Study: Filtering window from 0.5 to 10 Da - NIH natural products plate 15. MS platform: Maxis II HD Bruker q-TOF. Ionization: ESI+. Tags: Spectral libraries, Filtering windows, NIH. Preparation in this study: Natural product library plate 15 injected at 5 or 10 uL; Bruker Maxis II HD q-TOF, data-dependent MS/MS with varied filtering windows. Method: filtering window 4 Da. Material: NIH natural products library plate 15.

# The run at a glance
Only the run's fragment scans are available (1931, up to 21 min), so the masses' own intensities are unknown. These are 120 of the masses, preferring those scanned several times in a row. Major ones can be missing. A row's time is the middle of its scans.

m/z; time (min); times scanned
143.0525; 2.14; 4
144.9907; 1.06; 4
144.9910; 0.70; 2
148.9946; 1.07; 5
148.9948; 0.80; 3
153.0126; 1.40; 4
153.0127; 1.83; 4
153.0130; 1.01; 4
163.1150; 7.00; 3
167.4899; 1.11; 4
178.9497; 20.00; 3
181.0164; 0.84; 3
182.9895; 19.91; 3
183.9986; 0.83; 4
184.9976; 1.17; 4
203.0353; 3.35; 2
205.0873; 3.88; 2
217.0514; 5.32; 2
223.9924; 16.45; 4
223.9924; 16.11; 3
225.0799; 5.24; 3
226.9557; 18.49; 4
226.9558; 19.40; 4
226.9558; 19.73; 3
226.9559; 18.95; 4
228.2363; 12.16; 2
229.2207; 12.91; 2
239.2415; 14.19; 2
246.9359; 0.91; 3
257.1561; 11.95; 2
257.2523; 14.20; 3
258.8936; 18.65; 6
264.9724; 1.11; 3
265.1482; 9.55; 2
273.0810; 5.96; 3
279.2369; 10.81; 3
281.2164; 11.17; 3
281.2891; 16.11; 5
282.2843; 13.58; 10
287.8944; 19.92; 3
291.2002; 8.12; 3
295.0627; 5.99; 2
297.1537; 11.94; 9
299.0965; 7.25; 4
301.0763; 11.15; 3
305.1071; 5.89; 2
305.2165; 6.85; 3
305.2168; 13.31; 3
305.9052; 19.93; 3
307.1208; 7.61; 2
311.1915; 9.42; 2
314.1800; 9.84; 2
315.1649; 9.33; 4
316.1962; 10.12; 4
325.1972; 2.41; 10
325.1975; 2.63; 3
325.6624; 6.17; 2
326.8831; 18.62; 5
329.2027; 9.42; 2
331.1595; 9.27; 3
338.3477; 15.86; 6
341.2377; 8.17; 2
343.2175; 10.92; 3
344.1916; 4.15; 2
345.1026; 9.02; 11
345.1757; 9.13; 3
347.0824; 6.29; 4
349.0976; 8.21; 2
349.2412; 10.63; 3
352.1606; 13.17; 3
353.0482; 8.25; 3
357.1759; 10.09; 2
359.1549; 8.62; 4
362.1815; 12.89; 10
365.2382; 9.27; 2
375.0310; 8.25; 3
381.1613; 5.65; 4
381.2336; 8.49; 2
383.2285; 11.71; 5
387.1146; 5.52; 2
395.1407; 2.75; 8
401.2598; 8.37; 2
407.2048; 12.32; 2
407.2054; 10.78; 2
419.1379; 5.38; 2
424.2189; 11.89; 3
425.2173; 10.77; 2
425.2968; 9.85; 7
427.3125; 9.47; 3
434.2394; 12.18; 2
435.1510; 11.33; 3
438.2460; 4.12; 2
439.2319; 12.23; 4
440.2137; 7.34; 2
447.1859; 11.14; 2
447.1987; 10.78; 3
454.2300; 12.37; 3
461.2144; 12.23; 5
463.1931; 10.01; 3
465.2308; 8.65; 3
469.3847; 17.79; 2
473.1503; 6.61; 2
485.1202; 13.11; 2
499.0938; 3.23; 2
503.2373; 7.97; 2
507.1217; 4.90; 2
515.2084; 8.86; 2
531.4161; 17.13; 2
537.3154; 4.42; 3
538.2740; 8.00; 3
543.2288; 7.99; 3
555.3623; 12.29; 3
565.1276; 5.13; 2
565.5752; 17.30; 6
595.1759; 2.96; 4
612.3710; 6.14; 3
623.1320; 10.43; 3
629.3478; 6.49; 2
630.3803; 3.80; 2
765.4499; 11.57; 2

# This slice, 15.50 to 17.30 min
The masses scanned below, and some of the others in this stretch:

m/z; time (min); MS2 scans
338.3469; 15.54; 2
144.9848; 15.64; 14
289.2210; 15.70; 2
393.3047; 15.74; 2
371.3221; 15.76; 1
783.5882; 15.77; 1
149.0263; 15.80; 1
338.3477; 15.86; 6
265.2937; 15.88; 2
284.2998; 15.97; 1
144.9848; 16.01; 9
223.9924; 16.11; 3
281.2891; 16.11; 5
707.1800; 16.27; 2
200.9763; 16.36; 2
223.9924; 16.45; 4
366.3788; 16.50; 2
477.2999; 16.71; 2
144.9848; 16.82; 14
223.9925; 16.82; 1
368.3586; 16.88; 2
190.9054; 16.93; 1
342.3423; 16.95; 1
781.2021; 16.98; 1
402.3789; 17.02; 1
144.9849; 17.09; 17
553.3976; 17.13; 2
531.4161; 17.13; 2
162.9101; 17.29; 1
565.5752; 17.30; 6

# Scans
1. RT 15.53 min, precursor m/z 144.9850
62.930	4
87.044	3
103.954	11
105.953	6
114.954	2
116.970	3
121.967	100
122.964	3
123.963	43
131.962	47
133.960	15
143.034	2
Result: Likely inorganic or metal-containing ion. (p = 0.80)

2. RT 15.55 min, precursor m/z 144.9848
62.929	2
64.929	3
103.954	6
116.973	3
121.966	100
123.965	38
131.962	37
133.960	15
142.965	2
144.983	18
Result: Likely inorganic or metal-containing ion. (p = 0.80)

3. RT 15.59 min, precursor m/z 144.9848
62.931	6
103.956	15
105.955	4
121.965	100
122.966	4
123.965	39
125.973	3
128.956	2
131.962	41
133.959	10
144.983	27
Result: Likely inorganic or metal-containing ion. (p = 0.80)

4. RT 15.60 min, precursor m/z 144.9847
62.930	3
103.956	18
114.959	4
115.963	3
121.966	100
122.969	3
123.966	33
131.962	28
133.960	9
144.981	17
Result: Likely inorganic or metal-containing ion. (p = 0.80)

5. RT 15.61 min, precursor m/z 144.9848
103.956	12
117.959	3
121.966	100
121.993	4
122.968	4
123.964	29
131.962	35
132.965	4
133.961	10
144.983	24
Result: Reads as chromium adduct ion (CrC2H7NO3+). A better scan would help confirm this. (p = 0.70)

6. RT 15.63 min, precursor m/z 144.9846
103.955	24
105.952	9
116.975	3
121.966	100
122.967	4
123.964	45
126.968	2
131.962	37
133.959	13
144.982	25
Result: Likely inorganic or metal-containing ion. (p = 0.80)

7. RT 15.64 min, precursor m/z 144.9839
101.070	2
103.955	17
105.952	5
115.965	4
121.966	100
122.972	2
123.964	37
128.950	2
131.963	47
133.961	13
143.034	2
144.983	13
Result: Likely inorganic or metal-containing ion. (p = 0.80)

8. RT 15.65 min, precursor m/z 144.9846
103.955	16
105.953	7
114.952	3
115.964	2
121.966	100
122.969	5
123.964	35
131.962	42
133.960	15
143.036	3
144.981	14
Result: Likely inorganic or metal-containing ion. (p = 0.80)

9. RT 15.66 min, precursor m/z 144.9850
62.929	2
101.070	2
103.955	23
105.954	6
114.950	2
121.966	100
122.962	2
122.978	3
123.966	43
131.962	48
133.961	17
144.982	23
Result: Likely inorganic or metal-containing ion. (p = 0.80)

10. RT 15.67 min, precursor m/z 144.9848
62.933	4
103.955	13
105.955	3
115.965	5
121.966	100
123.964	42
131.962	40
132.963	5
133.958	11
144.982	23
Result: Likely inorganic or metal-containing ion. (p = 0.80)

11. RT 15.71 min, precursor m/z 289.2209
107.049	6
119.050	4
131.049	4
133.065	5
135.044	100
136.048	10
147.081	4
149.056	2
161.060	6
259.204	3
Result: Ranked ion formulas (unconfirmed): C16H33O2S+, score 0.23.

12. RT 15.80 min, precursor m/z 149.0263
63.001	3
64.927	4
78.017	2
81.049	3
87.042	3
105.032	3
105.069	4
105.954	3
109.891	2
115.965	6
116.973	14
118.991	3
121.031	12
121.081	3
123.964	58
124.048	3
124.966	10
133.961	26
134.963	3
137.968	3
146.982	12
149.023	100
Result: Likely inorganic or metal-containing ion. A better scan would help confirm this. (p = 0.59)

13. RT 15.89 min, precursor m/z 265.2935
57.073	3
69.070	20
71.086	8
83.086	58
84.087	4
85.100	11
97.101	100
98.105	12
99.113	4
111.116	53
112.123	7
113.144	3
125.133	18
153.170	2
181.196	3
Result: Unassigned.

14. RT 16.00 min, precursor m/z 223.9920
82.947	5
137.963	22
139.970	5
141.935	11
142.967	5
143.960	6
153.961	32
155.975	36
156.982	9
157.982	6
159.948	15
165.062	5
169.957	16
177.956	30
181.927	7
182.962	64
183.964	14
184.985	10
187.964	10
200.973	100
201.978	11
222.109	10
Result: Likely inorganic or metal-containing ion. (p = 0.80)

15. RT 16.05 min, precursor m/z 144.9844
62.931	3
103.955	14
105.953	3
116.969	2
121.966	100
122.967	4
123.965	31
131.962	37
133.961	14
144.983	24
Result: Likely inorganic or metal-containing ion. (p = 0.80)

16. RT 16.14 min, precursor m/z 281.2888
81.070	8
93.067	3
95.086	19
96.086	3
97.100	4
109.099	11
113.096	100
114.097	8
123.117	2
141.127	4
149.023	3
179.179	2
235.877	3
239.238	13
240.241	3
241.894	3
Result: By mass alone: 81.070 C6H9+.

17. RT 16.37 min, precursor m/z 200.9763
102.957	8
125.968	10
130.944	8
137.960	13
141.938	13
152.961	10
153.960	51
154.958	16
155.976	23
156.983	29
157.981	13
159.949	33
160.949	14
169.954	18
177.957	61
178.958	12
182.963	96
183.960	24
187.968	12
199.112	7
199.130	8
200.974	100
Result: Likely inorganic or metal-containing ion. (p = 0.80)

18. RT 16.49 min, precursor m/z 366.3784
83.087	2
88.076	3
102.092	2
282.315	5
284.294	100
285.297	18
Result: [M+H]+ of C24H47NO; probably N-cyclohexyloctadecanamide, CCCCCCCCCCCCCCCCCC(=O)NC1CCCCC1 or a near isomer. (p = 0.78).
Peaks:
  284.294 C18H38NO+
  282.315 C19H40N+

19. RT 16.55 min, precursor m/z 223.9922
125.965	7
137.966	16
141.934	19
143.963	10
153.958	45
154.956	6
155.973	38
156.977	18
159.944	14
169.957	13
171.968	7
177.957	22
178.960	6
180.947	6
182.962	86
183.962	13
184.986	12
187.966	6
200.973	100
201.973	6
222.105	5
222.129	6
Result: Likely inorganic or metal-containing ion. (p = 0.80)

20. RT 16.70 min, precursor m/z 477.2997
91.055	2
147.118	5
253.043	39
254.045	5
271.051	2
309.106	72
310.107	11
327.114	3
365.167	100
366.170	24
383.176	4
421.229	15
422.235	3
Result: Best ion formula, uncertain: C28H43FO3P+. (p = 0.62).
Peaks:
  421.229 C24H35FO3P+
  365.167 C20H27FO3P+
  309.106 C16H19FO3P+
Candidates for C28H42FO3P [M+H]+, with the chance of each:
  CC(C)(C)c1ccc(OP(=O)(F)Oc2ccc(C(C)(C)C)cc2C(C)(C)C)c(C(C)(C)C)c1: 0.49
  other: 0.51

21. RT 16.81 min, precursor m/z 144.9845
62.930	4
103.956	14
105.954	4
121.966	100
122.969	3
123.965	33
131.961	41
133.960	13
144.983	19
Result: Likely inorganic or metal-containing ion. (p = 0.80)

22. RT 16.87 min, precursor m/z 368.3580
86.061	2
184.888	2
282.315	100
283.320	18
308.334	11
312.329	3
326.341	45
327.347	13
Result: Ion C23H46NO2+, likely [M+H]+ of C23H45NO2; structure open. (p = 0.74).
Peaks:
  326.341 C21H44NO+
  308.334 C21H42N+
  282.315 C19H40N+

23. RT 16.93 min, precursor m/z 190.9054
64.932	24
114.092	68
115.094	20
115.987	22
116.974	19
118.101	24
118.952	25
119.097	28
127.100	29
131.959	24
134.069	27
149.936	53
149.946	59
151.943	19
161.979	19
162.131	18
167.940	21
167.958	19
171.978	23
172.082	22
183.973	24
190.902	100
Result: Likely inorganic or metal-containing ion. A better scan would help confirm this. (p = 0.61)

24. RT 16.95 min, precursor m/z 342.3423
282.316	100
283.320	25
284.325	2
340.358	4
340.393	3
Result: Best ion formula, uncertain: C21H44NO2+. (p = 0.79).
Peaks:
  282.316 C19H40N+

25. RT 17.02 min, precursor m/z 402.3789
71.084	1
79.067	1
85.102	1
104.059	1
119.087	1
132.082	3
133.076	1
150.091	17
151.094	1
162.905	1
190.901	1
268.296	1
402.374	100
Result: Best ion formula, uncertain: C27H48NO+. A better scan would help confirm this. (p = 0.72).
Peaks:
  402.374 precursor
  150.091 C9H12NO+
  132.082 C9H10N+
  119.087 C9H11+
Candidates for C27H47NO [M+H]+, with the chance of each:
  N-octadecyl-3-phenylpropanamide, CCCCCCCCCCCCCCCCCCNC(=O)CCc1ccccc1: 0.11
  CCCCCCCCCCCCCCCCCCNC(=O)c1ccc(CC)cc1 (in silico): 0.07
  other: 0.82

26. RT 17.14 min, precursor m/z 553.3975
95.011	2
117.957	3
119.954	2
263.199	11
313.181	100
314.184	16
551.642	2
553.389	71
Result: Best ion formula, uncertain: C30H58NaO5S+. (p = 0.71).
Peaks:
  553.389 precursor
  313.181 C15H30NaO3S+
Candidates for C30H58O5S [M+Na]+, with the chance of each:
  Didodecyl 3,3'-sulphinylbispropionate, CCCCCCCCCCCCOC(=O)CC[S+]([O-])CCC(=O)OCCCCCCCCCCCC: 0.37
  other: 0.63

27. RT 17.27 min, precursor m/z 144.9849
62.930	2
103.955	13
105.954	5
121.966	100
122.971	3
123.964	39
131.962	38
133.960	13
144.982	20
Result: Likely inorganic or metal-containing ion. (p = 0.80)

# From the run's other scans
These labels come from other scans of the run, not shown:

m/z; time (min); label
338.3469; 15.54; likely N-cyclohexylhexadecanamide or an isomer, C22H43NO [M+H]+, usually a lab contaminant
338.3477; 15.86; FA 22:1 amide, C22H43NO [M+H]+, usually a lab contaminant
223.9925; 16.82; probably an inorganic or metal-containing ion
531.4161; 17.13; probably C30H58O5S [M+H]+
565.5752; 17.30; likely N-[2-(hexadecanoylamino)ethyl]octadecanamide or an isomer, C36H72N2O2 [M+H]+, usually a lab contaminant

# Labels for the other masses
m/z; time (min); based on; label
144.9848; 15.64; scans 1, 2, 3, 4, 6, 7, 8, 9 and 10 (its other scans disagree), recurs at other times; probably an inorganic or metal-containing ion (perhaps background, or a peak's tail)
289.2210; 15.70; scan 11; not assigned
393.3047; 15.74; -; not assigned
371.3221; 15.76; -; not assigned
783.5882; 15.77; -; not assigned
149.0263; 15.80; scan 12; probably an inorganic or metal-containing ion
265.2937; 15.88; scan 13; not assigned
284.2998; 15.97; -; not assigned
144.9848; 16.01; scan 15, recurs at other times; probably an inorganic or metal-containing ion (perhaps background, or a peak's tail)
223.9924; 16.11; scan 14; probably an inorganic or metal-containing ion
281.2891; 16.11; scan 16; not assigned
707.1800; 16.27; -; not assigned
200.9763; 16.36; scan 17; probably an inorganic or metal-containing ion
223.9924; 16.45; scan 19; probably an inorganic or metal-containing ion
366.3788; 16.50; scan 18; likely N-cyclohexyloctadecanamide or an isomer, C24H47NO [M+H]+, usually a lab contaminant
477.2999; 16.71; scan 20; tentatively C28H43FO3P+
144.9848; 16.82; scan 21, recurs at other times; probably an inorganic or metal-containing ion (perhaps background, or a peak's tail)
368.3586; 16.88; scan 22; probably C23H45NO2 [M+H]+
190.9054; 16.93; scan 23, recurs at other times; probably an inorganic or metal-containing ion (perhaps background, or a peak's tail)
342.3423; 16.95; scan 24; tentatively C21H44NO2+
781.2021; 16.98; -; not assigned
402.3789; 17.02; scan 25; tentatively C27H48NO+
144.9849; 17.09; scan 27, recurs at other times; probably an inorganic or metal-containing ion (perhaps background, or a peak's tail)
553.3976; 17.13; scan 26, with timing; probably [M+Na]+ of the molecule that gives 531.4161 (C30H58O5S)
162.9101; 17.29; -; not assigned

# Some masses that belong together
- At 17.13 min, 2 masses probably come from one molecule, C30H58O5S: 531.4161 [M+H]+ and 553.3976 [M+Na]+.